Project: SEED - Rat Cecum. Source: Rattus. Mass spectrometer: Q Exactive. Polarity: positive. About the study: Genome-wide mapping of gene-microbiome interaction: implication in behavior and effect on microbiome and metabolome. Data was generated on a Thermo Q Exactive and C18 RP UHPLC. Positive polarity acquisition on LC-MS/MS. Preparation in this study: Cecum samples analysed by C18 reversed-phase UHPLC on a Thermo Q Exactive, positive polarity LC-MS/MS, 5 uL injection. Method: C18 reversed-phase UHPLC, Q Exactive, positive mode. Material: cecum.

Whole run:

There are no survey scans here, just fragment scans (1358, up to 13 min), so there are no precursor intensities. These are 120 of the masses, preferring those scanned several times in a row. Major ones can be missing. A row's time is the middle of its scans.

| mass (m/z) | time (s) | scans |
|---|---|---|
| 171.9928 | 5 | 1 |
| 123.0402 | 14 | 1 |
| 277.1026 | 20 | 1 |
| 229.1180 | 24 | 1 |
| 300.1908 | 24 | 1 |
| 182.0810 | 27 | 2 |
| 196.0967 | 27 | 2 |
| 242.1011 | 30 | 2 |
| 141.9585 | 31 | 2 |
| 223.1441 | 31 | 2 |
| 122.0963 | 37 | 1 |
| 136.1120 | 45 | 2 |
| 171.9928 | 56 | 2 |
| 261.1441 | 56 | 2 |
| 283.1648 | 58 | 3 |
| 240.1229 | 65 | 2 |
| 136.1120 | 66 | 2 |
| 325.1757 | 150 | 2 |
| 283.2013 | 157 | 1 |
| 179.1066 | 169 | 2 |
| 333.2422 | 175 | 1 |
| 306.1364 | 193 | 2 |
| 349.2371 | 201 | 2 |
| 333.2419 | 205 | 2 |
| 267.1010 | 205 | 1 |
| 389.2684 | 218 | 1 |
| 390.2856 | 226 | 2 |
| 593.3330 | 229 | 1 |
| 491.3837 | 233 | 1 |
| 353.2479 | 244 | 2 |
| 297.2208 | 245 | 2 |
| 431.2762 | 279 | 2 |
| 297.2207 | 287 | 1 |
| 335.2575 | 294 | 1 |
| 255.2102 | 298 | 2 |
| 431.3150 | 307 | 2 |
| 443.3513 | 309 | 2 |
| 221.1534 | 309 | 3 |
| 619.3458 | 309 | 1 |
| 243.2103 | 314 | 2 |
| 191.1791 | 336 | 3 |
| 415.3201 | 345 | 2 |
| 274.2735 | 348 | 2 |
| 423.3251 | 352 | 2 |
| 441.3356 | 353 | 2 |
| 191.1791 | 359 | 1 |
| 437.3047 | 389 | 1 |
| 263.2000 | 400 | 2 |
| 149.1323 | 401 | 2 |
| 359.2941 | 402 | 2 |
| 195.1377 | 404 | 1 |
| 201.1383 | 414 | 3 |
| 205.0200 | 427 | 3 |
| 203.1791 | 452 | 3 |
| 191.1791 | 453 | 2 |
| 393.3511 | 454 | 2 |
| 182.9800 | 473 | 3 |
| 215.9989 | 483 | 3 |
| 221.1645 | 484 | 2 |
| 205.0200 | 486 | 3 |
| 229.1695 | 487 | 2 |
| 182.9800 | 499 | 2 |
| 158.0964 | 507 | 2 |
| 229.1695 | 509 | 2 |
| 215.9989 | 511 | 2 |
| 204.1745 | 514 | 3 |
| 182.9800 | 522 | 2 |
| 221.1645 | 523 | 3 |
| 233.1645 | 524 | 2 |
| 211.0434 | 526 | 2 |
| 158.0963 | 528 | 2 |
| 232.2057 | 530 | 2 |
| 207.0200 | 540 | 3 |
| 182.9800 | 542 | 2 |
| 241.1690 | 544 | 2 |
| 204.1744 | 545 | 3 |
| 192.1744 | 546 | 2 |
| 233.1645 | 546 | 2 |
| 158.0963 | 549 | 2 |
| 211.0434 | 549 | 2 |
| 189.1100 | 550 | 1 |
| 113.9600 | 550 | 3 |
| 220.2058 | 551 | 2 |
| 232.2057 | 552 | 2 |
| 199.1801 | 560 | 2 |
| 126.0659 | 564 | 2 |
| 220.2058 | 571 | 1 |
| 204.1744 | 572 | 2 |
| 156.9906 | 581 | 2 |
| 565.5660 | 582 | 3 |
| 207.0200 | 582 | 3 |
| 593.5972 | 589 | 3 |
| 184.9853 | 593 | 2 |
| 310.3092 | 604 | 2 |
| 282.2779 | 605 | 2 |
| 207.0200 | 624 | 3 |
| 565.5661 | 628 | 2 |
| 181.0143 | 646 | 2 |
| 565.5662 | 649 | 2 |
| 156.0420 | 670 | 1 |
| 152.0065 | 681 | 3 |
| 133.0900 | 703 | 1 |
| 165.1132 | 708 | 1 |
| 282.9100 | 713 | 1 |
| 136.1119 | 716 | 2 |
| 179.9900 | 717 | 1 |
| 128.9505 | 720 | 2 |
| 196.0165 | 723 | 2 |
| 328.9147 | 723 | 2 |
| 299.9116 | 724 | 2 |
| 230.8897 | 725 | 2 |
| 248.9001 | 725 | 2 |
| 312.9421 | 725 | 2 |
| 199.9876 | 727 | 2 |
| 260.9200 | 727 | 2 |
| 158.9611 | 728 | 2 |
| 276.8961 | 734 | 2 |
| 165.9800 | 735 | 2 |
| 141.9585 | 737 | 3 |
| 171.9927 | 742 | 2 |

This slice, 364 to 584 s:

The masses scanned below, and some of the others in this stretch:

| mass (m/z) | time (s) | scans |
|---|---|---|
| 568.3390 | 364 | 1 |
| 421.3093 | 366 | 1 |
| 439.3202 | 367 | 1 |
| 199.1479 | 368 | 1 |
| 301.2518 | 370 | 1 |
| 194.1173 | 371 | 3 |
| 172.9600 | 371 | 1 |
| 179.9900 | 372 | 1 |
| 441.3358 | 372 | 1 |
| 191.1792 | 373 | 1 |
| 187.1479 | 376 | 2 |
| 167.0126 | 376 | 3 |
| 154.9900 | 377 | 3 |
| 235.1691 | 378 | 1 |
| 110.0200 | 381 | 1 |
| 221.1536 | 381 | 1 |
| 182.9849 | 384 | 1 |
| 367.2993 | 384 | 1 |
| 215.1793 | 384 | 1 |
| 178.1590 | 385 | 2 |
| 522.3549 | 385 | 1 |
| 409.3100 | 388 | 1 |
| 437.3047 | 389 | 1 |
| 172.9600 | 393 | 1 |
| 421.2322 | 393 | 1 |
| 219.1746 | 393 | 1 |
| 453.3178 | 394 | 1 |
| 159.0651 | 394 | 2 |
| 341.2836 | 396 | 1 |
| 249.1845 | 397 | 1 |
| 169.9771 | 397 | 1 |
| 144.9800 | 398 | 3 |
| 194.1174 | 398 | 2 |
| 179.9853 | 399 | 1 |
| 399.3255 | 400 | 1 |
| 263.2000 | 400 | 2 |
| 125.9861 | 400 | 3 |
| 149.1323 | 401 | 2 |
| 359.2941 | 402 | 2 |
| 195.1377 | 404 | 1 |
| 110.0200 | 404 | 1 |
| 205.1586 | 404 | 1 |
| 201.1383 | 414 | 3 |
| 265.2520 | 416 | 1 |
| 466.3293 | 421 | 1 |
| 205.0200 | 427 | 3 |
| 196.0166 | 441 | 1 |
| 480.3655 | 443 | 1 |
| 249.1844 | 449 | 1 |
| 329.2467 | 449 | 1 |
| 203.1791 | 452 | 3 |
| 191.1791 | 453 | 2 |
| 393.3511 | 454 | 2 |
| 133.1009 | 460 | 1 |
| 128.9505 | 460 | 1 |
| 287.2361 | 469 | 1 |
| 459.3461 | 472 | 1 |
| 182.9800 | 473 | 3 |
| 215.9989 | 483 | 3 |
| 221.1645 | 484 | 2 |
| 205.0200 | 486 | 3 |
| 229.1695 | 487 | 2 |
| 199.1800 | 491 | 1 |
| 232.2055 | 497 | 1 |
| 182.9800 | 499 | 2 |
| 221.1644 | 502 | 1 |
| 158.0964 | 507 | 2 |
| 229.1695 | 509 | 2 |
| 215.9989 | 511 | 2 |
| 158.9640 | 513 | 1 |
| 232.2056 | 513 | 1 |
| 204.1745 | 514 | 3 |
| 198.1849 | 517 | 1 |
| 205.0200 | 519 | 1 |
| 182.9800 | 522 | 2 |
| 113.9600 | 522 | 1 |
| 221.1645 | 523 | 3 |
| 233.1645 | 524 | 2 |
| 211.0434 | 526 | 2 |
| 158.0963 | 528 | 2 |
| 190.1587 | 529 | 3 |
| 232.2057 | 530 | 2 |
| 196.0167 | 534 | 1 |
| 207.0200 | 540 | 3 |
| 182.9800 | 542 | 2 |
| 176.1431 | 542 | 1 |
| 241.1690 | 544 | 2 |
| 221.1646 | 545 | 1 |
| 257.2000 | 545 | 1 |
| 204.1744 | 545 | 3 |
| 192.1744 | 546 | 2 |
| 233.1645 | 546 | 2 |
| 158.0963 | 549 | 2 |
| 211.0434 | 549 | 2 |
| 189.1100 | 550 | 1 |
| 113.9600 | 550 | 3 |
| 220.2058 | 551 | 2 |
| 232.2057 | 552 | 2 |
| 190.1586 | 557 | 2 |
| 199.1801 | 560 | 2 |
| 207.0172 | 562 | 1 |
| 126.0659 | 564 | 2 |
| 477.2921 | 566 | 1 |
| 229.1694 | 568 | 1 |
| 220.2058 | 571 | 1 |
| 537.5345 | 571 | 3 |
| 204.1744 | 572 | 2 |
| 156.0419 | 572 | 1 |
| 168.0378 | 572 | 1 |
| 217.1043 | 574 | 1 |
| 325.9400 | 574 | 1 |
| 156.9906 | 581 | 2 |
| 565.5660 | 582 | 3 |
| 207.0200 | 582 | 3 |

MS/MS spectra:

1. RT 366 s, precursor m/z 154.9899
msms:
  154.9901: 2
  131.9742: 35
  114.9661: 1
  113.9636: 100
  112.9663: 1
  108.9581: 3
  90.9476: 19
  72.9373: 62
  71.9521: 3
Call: Reads as inorganic or metal-containing ion. Estimated probability 0.80.

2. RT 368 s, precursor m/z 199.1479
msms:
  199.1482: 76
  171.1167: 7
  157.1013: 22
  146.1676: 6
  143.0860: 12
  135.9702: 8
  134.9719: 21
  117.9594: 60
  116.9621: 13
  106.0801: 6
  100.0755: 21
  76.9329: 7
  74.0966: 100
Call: Ion formula C15H19+; adduct and structure open. This scan alone may not settle the call. Some main peaks are unassigned, so the spectrum may be mixed.

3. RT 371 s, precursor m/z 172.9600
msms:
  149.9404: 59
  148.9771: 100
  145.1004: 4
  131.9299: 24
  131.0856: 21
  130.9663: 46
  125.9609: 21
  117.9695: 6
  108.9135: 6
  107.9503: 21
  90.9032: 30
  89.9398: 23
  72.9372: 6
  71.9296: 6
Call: Reads as inorganic or metal-containing ion. Estimated probability 0.80.

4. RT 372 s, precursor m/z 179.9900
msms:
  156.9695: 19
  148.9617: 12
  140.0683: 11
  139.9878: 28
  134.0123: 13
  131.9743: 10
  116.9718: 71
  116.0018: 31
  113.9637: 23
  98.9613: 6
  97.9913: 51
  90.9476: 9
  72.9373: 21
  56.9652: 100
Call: Reads as inorganic or metal-containing ion. Estimated probability 0.80.

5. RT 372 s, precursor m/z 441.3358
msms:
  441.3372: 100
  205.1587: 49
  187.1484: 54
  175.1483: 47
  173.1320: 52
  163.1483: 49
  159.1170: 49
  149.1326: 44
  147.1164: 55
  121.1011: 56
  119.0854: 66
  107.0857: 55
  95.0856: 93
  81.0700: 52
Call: Level 3: related to the [M+H-H2O]+ ion of Asiatic Acid, CC1CCC2(C(=O)O)CCC3(C)C(=CCC4C5(C)CC(O)C(O)C(C)(CO)C5CCC43C)C2C1C, with -CH2O (-30.0106 Da). Ion formula C29H45O3+. The scaffold is a hypothesis.
Annotated peaks:
- 81.0700: C6H9+
- 95.0856: C7H11+
- 107.0857: C8H11+
- 119.0854: C9H11+
- 121.1011: C9H13+
- 147.1164: C11H15+
- 149.1326: C11H17+
- 159.1170: C12H15+
- 163.1483: C12H19+
- 173.1320: C13H17+
- 175.1483: C13H19+
- 187.1484: C14H19+
- 205.1587: C14H21O+
- 441.3372: precursor

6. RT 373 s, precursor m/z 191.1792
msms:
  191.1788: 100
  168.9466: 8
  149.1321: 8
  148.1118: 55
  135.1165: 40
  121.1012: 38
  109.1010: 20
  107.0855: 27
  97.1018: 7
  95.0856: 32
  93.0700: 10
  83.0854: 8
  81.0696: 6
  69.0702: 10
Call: Ion formula C14H23+; adduct and structure open. Estimated probability 1.00.
Annotated peaks:
- 69.0702: C5H9+
- 81.0696: C6H9+
- 83.0854: C6H11+
- 93.0700: C7H9+ (loss of C7H14)
- 95.0856: C7H11+ (loss of C7H12)
- 97.1018: C7H13+ (loss of C7H10)
- 107.0855: C8H11+ (loss of C6H12)
- 109.1010: C8H13+ (loss of C6H10)
- 121.1012: C9H13+ (loss of C5H10)
- 135.1165: C10H15+ (loss of C4H8)
- 149.1321: C11H17+ (loss of C3H6)
- 191.1788: precursor

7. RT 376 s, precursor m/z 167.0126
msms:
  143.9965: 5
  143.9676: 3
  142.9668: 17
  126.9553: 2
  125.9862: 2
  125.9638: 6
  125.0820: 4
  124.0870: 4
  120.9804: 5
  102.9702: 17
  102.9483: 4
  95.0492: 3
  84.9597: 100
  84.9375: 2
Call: Reads as inorganic or metal-containing ion. Estimated probability 0.80.

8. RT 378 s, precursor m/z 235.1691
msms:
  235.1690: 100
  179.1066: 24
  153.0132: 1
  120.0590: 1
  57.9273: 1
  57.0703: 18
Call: Tentatively 3,5-Ditert-butyl-4-hydroxybenzaldehyde, CC(C)(C)c1cc(C=O)cc(C(C)(C)C)c1O or a related isomer (C15H22O2, [M+H]+). Estimated probability 0.52.
Annotated peaks:
- 57.0703: C4H9+
- 179.1066: C11H15O2+ (loss of C4H8)
- 235.1690: precursor
Structure candidates for C15H22O2 [M+H]+, most likely first:
- 3,5-Ditert-butyl-4-hydroxybenzaldehyde, CC(C)(C)c1cc(C=O)cc(C(C)(C)C)c1O: 41%
- 3,5-Di-tert-butylsalicylaldehyde, CC(C)(C)c1cc(C=O)c(O)c(C(C)(C)C)c1: 8%
- 1-(4-butoxyphenyl)pentan-1-one, CCCCOc1ccc(C(=O)CCCC)cc1: 7%
- not listed: 44%

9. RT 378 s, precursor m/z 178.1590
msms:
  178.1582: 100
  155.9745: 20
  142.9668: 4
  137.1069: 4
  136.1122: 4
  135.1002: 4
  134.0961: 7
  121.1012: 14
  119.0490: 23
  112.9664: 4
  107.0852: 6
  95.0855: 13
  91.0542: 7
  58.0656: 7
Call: Ion formula C12H20N+; adduct and structure open.

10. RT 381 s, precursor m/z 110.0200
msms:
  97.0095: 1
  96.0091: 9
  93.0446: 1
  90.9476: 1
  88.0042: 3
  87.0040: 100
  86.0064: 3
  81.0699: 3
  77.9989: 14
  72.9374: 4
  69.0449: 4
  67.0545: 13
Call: Reads as inorganic or metal-containing ion. This scan alone may not settle the call. Estimated probability 0.90.

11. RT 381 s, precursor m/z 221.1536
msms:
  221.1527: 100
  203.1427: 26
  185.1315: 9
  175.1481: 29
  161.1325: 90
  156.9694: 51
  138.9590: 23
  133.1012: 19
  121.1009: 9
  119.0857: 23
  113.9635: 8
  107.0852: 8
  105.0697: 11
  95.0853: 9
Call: Ion formula C14H21O2+; adduct and structure open. Estimated probability 1.00.
Annotated peaks:
- 95.0853: C7H11+
- 105.0697: C8H9+
- 107.0852: C8H11+
- 119.0857: C9H11+
- 121.1009: C9H13+
- 133.1012: C10H13+ (loss of C4H8O2)
- 161.1325: C12H17+ (loss of C2H4O2)
- 175.1481: C13H19+ (loss of CH2O2)
- 185.1315: C14H17+ (loss of 2 H2O)
- 203.1427: C14H19O+ (loss of H2O)
- 221.1527: precursor

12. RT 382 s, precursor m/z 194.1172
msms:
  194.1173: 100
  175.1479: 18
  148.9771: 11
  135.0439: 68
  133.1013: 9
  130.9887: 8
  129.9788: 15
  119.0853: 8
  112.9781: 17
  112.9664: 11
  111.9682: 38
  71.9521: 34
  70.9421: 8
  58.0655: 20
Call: C11H16NO2+; most likely C11H16NO2 as [M]+. No structure assigned.

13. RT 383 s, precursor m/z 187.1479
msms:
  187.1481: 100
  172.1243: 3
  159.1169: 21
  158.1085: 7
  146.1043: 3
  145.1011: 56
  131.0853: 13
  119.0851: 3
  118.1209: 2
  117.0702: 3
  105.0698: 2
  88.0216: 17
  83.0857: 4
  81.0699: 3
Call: Ion formula C14H19+; adduct and structure open. Estimated probability 1.00.
Annotated peaks:
- 81.0699: C6H9+
- 83.0857: C6H11+
- 105.0698: C8H9+ (loss of C6H10)
- 117.0702: C9H9+ (loss of C5H10)
- 119.0851: C9H11+ (loss of C5H8)
- 131.0853: C10H11+ (loss of C4H8)
- 145.1011: C11H13+ (loss of C3H6)
- 158.1085: C12H14+•
- 159.1169: C12H15+ (loss of C2H4)
- 187.1481: precursor

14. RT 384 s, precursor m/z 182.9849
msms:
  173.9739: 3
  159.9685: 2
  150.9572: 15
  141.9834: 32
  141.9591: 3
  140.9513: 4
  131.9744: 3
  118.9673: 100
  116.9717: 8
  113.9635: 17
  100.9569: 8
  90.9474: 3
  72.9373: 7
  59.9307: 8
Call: Reads as inorganic or metal-containing ion. Estimated probability 0.80.

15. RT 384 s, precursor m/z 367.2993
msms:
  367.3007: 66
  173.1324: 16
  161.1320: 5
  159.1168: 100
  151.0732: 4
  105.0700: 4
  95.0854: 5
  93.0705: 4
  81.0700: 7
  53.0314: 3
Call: Ion formula C26H39O+; adduct and structure open. This scan alone may not settle the call. Estimated probability 0.96.
Annotated peaks:
- 81.0700: C6H9+
- 93.0705: C7H9+
- 95.0854: C7H11+
- 105.0700: C8H9+
- 159.1168: C12H15+
- 161.1320: C12H17+
- 173.1324: C13H17+
- 367.3007: precursor

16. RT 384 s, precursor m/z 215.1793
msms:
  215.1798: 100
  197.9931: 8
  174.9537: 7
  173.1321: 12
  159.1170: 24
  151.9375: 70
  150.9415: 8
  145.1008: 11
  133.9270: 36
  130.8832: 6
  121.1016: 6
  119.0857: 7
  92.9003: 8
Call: Ion formula C16H23+; adduct and structure open. This scan alone may not settle the call.

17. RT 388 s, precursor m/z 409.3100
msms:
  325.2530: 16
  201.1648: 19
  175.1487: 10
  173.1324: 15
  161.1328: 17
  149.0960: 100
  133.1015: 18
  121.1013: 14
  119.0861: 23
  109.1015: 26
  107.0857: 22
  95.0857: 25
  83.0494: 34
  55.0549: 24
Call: Best ion formula, uncertain: C28H41O2+. Estimated probability 0.75.
Annotated peaks:
- 55.0549: C4H7+
- 83.0494: C5H7O+
- 95.0857: C7H11+
- 107.0857: C8H11+
- 109.1015: C8H13+
- 119.0861: C9H11+
- 121.1013: C9H13+
- 133.1015: C10H13+
- 149.0960: C10H13O+
- 161.1328: C12H17+
- 173.1324: C13H17+
- 175.1487: C13H19+
- 325.2530: C23H33O+ (loss of C5H8O)

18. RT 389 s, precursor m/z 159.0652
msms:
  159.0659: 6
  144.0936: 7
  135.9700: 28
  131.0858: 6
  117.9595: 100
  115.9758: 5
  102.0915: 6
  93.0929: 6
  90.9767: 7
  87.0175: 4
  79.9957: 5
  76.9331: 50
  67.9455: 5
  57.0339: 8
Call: Reads as inorganic or metal-containing ion. Estimated probability 0.80.

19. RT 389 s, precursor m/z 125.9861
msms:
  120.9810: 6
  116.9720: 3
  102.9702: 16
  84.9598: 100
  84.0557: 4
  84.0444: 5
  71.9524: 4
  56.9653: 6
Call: Reads as calcium adduct ion (CaC3H4NO2+). Estimated probability 0.65.

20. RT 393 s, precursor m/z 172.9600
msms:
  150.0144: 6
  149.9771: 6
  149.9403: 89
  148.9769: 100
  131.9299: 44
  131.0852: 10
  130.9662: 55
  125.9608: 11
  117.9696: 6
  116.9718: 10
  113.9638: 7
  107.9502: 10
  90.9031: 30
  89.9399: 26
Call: Reads as inorganic or metal-containing ion. Estimated probability 0.80.

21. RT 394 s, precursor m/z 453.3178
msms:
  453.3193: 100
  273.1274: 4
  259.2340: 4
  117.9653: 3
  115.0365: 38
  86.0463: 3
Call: Best ion formula, uncertain: C24H46NaO6+. Estimated probability 0.52.
Annotated peaks:
- 115.0365: C3H8NaO3+
- 453.3193: precursor
Structure candidates for C24H46O6 [M+Na]+, most likely first:
- Sorbitan stearate, CCCCCCCCCCCCCCCCCC(=O)OCC(O)C1OCC(O)C1O: 34%
- not listed: 66%

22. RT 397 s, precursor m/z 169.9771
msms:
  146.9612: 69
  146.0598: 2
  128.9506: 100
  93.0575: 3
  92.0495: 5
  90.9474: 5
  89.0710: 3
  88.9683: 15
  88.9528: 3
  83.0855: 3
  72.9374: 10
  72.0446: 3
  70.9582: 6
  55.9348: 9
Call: Reads as inorganic or metal-containing ion. Estimated probability 0.80.

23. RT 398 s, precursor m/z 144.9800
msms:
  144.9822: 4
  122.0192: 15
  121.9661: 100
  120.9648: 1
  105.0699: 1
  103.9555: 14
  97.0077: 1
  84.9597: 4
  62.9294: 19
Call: Reads as inorganic or metal-containing ion. Estimated probability 0.80.

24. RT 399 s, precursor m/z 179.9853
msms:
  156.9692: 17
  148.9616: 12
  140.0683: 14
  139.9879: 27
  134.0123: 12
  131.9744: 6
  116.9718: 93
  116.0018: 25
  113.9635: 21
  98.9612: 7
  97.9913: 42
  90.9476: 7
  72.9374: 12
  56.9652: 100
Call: Reads as inorganic or metal-containing ion. Estimated probability 0.80.

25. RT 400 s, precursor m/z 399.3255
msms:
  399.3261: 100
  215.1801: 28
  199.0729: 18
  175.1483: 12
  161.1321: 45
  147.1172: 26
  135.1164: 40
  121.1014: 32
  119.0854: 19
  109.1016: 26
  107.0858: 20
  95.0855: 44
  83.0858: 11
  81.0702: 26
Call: C27H43O2+; most likely C27H46O4 as [M+H-2H2O]+. No structure assigned. Estimated probability 0.73. Likely class: Steroids and steroid derivatives.
Annotated peaks:
- 81.0702: C6H9+
- 83.0858: C6H11+
- 95.0855: C7H11+
- 107.0858: C8H11+
- 109.1016: C8H13+
- 119.0854: C9H11+
- 121.1014: C9H13+
- 135.1164: C10H15+
- 147.1172: C11H15+
- 161.1321: C12H17+
- 175.1483: C13H19+
- 215.1801: C16H23+
- 399.3261: precursor
Structure candidates, most likely first:
- 3beta,7beta-Dihydroxy-5beta-cholestan-26-oic acid, CC(CCCC(C)C1CCC2C3C(O)CC4CC(O)CCC4(C)C3CCC12C)C(=O)O as [M+H-2H2O]+: 21%
- 3-hydroxy-5-cholestenoic acid, CC(CCCC(C)C1CCC2C3CC=C4CC(O)CCC4(C)C3CCC12C)C(=O)O as [M+H-H2O]+: 20%
- not listed: 59%

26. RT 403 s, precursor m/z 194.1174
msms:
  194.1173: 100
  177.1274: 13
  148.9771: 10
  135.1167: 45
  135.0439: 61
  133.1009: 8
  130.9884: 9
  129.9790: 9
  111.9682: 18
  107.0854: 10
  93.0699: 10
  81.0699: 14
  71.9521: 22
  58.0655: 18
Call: C11H16NO2+; most likely C11H15NO2 as [M+H]+. No structure assigned. This scan alone may not settle the call. Estimated probability 0.75.
Annotated peaks:
- 58.0655: C3H8N+
- 81.0699: C6H9+
- 93.0699: C7H9+
- 107.0854: C8H11+ (loss of C3H5NO2)
- 133.1009: C10H13+ (loss of CH3NO2)
- 135.0439: C8H7O2+ (loss of C3H9N)
- 135.1167: C10H15+ (loss of CHNO2)
- 194.1173: precursor

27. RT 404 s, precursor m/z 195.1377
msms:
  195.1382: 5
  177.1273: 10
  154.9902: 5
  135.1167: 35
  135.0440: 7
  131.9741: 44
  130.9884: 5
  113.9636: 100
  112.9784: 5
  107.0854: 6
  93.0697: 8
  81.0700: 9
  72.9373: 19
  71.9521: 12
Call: C12H19O2+; most likely C12H18O2 as [M+H]+. No structure assigned. Some main peaks are unassigned, so the spectrum may be mixed.

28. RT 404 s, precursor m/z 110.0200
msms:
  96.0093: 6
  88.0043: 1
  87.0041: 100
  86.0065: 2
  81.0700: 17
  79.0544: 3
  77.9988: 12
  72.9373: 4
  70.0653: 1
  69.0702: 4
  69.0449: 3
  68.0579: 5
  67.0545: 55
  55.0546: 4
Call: Reads as inorganic or metal-containing ion. This scan alone may not settle the call. Estimated probability 0.90.

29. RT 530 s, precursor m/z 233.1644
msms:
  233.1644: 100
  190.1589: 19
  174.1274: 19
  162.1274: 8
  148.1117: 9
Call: Ion formula C14H21N2O+; adduct and structure open. Estimated probability 0.99.
Annotated peaks:
- 148.1117: C10H14N+ (loss of C4H7NO)
- 162.1274: C11H16N+ (loss of C3H5NO)
- 174.1274: C12H16N+ (loss of C2H5NO)
- 190.1589: C13H20N+ (loss of HNCO)
- 233.1644: precursor

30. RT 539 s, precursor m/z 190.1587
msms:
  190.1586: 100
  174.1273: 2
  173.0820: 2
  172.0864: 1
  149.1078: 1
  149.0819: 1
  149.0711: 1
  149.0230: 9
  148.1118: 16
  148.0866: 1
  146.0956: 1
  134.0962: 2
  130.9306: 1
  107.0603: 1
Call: Ion formula C13H20N+; adduct and structure open. Estimated probability 1.00.
Annotated peaks:
- 134.0962: C9H12N+ (loss of C4H8)
- 146.0956: C10H12N+ (loss of C3H8)
- 148.1118: C10H14N+ (loss of C3H6)
- 174.1273: C12H16N+ (loss of CH4)
- 190.1586: precursor

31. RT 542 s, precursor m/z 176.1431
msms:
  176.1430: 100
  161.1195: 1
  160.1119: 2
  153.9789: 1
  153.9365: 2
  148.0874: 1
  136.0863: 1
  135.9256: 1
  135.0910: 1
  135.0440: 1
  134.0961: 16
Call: Ion formula C12H18N+; adduct and structure open. Estimated probability 1.00.
Annotated peaks:
- 134.0961: C9H12N+ (loss of C3H6)
- 160.1119: C11H14N+ (loss of CH4)
- 176.1430: precursor

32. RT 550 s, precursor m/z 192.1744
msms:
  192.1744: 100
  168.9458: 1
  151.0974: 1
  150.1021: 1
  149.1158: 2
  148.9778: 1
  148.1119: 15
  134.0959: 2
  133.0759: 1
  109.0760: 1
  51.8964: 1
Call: Ion formula C13H22N+; adduct and structure open. Estimated probability 1.00.
Annotated peaks:
- 134.0959: C9H12N+ (loss of C4H10)
- 148.1119: C10H14N+ (loss of C3H8)
- 192.1744: precursor

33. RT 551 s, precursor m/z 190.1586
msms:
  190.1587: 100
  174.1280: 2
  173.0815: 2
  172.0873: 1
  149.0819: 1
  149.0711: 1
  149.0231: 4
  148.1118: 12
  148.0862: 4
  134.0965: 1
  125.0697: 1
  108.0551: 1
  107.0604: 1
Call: Ion formula C13H20N+; adduct and structure open. Estimated probability 1.00.
Annotated peaks:
- 134.0965: C9H12N+ (loss of C4H8)
- 148.1118: C10H14N+ (loss of C3H6)
- 174.1280: C12H16N+ (loss of CH4)
- 190.1587: precursor

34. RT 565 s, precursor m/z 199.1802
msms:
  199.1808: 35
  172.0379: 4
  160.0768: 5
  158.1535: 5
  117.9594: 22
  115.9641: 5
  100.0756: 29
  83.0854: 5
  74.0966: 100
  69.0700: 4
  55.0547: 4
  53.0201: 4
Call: C11H23N2O+; most likely C11H22N2O as [M+H]+. No structure assigned. Estimated probability 0.97. Likely class: Organic carbonic acids and derivatives.
Annotated peaks:
- 69.0700: C5H9+
- 74.0966: C4H12N+
- 83.0854: C6H11+
- 100.0756: C5H10NO+ (loss of C6H13N)
- 158.1535: C9H20NO+ (loss of C2H3N)
- 199.1808: precursor
Structure candidates for C11H22N2O [M+H]+, most likely first:
- 3-cyclohexyl-1,1-diethylurea, CCN(CC)C(=O)NC1CCCCC1: 35%
- not listed: 65%

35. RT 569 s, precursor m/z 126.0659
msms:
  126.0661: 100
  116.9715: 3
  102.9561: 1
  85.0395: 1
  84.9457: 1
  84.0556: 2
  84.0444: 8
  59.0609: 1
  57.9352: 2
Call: C5H8N3O+; most likely C5H7N3O as [M+H]+. No structure assigned. Estimated probability 0.99.
Annotated peaks:
- 59.0609: C2H7N2+ (loss of C3HNO)
- 84.0444: C4H6NO+ (loss of CH2N2)
- 84.0556: C3H6N3+ (loss of C2H2O)
- 85.0395: C3H5N2O+ (loss of C2H3N)
- 126.0661: precursor
Structure candidates for C5H7N3O [M+H]+, most likely first:
- 2-amino-4-hydroxy-6-methylpyrimidine, Cc1cc(O)nc(N)n1: 48%
- not listed: 52%

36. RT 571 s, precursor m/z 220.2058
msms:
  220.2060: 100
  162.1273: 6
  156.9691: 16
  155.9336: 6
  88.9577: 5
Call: Ion formula C15H26N+; adduct and structure open. This scan alone may not settle the call.

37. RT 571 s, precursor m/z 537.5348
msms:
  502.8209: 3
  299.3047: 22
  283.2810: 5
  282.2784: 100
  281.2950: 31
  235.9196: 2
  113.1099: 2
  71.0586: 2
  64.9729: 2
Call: Tentatively N-[2-(hexadecanoylamino)ethyl]hexadecanamide, CCCCCCCCCCCCCCCC(=O)NCCNC(=O)CCCCCCCCCCCCCCC or a related isomer (C34H68N2O2, [M+H]+). Estimated probability 0.68. Likely class: Fatty Acyls.
Annotated peaks:
- 281.2950: C18H37N2+
- 282.2784: C18H36NO+
- 299.3047: C18H39N2O+

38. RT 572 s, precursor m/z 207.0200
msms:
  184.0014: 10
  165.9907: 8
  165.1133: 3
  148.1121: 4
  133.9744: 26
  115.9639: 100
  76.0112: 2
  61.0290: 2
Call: Reads as inorganic or metal-containing ion. This scan alone may not settle the call. Estimated probability 0.78.

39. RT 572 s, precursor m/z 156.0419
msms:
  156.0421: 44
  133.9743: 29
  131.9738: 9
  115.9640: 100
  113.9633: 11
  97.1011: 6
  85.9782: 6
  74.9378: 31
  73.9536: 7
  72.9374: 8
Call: Reads as inorganic or metal-containing ion. Estimated probability 0.80.

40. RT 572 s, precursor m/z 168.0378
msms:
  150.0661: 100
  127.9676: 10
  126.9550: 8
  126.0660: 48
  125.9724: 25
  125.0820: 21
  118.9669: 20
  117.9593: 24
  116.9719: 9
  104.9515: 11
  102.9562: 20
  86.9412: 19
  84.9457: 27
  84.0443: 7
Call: Reads as inorganic or metal-containing ion. This scan alone may not settle the call. Estimated probability 0.78.

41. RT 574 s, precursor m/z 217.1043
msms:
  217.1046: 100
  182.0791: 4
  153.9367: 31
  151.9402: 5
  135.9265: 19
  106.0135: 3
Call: Reads as inorganic or metal-containing ion. This scan alone may not settle the call. Estimated probability 0.78.

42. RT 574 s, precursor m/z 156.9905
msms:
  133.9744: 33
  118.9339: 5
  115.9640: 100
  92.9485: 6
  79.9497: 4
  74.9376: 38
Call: Reads as inorganic or metal-containing ion. Estimated probability 0.80.

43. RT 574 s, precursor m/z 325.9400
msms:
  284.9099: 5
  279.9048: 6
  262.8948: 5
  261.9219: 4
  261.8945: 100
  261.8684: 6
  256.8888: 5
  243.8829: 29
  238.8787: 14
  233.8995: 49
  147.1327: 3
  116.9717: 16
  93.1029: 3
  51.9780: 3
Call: Reads as inorganic or metal-containing ion. Estimated probability 0.80.

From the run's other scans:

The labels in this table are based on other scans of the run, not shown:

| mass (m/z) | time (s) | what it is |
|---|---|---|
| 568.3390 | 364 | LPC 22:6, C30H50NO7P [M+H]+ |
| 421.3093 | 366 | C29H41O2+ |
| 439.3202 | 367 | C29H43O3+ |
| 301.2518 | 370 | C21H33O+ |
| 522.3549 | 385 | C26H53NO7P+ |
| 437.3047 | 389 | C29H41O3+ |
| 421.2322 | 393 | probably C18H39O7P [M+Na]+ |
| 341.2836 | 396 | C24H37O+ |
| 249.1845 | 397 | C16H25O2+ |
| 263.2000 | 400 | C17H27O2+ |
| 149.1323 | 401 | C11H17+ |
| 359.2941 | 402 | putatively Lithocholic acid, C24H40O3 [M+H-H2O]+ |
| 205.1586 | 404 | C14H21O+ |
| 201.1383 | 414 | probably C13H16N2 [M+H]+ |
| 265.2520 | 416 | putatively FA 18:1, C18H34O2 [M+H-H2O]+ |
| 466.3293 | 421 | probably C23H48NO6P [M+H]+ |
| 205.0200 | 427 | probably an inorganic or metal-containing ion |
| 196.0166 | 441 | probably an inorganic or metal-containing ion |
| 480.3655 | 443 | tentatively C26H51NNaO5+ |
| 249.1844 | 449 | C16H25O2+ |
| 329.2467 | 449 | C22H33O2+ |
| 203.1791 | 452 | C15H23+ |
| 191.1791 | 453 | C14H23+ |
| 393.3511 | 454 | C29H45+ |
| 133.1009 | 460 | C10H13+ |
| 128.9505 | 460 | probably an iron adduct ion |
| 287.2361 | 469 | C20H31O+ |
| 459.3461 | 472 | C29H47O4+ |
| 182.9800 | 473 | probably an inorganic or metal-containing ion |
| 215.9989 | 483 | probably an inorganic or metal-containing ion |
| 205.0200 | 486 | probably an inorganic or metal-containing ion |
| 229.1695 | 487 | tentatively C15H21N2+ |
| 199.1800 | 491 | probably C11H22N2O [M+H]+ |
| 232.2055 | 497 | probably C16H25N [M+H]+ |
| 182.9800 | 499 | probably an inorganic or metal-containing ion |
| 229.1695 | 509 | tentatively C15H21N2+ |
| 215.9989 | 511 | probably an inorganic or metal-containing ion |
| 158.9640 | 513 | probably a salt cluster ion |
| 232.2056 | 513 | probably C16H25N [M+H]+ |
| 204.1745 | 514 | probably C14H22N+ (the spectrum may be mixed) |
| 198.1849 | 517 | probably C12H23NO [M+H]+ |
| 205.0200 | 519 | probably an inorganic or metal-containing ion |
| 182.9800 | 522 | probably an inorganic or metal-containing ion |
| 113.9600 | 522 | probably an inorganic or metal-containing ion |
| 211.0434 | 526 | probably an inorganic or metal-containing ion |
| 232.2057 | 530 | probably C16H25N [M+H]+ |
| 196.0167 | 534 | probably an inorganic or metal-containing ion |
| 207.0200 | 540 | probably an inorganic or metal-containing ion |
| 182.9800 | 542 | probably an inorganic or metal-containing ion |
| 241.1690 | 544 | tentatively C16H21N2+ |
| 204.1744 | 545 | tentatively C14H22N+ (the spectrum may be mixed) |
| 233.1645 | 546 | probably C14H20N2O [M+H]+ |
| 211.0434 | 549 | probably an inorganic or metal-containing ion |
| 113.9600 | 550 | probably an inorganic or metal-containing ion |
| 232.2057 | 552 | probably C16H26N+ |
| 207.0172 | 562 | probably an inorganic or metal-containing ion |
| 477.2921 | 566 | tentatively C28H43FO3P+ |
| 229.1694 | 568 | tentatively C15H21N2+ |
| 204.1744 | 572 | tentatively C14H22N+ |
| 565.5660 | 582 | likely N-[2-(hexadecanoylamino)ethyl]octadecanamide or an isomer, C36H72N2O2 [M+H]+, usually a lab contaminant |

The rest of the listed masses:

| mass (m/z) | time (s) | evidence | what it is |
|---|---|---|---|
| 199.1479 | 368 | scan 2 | probably C15H19+ (the spectrum may be mixed) |
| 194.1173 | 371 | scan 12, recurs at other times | probably C11H16NO2 [M]+ (perhaps background, or a peak's tail) |
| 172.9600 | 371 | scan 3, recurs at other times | probably an inorganic or metal-containing ion (perhaps background, or a peak's tail) |
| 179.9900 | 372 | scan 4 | probably an inorganic or metal-containing ion |
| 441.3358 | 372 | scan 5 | C29H45O3+ |
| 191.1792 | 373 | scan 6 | C14H23+ |
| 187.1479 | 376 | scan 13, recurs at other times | C14H19+ (perhaps background, or a peak's tail) |
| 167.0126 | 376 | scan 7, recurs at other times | probably an inorganic or metal-containing ion (perhaps background, or a peak's tail) |
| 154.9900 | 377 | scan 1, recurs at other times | probably an inorganic or metal-containing ion (perhaps background, or a peak's tail) |
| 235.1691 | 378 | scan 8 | tentatively 3,5-Ditert-butyl-4-hydroxybenzaldehyde or an isomer, C15H22O2 [M+H]+, usually a lab contaminant |
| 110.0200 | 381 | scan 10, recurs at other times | probably an inorganic or metal-containing ion (perhaps background, or a peak's tail) |
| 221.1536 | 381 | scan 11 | C14H21O2+ |
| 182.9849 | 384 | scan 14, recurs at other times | probably an inorganic or metal-containing ion (perhaps background, or a peak's tail) |
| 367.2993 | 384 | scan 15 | probably C26H39O+ |
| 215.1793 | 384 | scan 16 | probably C16H23+ |
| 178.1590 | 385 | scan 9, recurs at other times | probably C12H20N+ (perhaps background, or a peak's tail) |
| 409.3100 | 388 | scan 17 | tentatively C28H41O2+ |
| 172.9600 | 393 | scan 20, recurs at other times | probably an inorganic or metal-containing ion (perhaps background, or a peak's tail) |
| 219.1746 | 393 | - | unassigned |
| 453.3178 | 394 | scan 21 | tentatively C24H46NaO6+ |
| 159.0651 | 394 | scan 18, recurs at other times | probably an inorganic or metal-containing ion (perhaps background, or a peak's tail) |
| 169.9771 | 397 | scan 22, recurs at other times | probably an inorganic or metal-containing ion (perhaps background, or a peak's tail) |
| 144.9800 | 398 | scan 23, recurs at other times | probably an inorganic or metal-containing ion (perhaps background, or a peak's tail) |
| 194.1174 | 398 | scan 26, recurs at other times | probably C11H15NO2 [M+H]+ (perhaps background, or a peak's tail) |
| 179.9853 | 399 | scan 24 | probably an inorganic or metal-containing ion |
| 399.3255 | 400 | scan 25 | probably C27H46O4 [M+H-2H2O]+ |
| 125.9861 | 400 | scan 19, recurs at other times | probably a calcium adduct ion (perhaps background, or a peak's tail) |
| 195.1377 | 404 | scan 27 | probably C12H18O2 [M+H]+ (the spectrum may be mixed) |
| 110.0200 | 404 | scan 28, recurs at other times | probably an inorganic or metal-containing ion (perhaps background, or a peak's tail) |
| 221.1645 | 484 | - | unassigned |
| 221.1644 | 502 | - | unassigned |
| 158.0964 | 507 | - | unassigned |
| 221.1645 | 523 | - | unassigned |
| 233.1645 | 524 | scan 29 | C14H21N2O+ |
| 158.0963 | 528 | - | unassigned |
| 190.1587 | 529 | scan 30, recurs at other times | C13H20N+ (perhaps background, or a peak's tail) |
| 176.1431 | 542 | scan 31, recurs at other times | C12H18N+ (perhaps background, or a peak's tail) |
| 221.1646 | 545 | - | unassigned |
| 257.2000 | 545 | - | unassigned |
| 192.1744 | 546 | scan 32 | C13H22N+ |
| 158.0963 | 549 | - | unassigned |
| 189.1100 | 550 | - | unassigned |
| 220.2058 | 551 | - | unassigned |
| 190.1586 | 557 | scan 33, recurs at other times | C13H20N+ (perhaps background, or a peak's tail) |
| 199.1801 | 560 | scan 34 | probably C11H22N2O [M+H]+ |
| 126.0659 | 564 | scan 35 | probably C5H7N3O [M+H]+ |
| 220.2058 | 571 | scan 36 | probably C15H26N+ |
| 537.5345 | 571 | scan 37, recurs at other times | tentatively N-[2-(hexadecanoylamino)ethyl]hexadecanamide or an isomer, C34H68N2O2 [M+H]+, usually a lab contaminant (perhaps background, or a peak's tail) |
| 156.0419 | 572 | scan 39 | probably an inorganic or metal-containing ion |
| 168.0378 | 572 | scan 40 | probably an inorganic or metal-containing ion |
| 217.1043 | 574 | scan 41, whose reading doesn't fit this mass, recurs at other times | unassigned (perhaps background, or a peak's tail) |
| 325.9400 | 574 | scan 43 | probably an inorganic or metal-containing ion |
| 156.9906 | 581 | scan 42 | probably an inorganic or metal-containing ion |
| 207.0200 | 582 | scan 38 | probably an inorganic or metal-containing ion |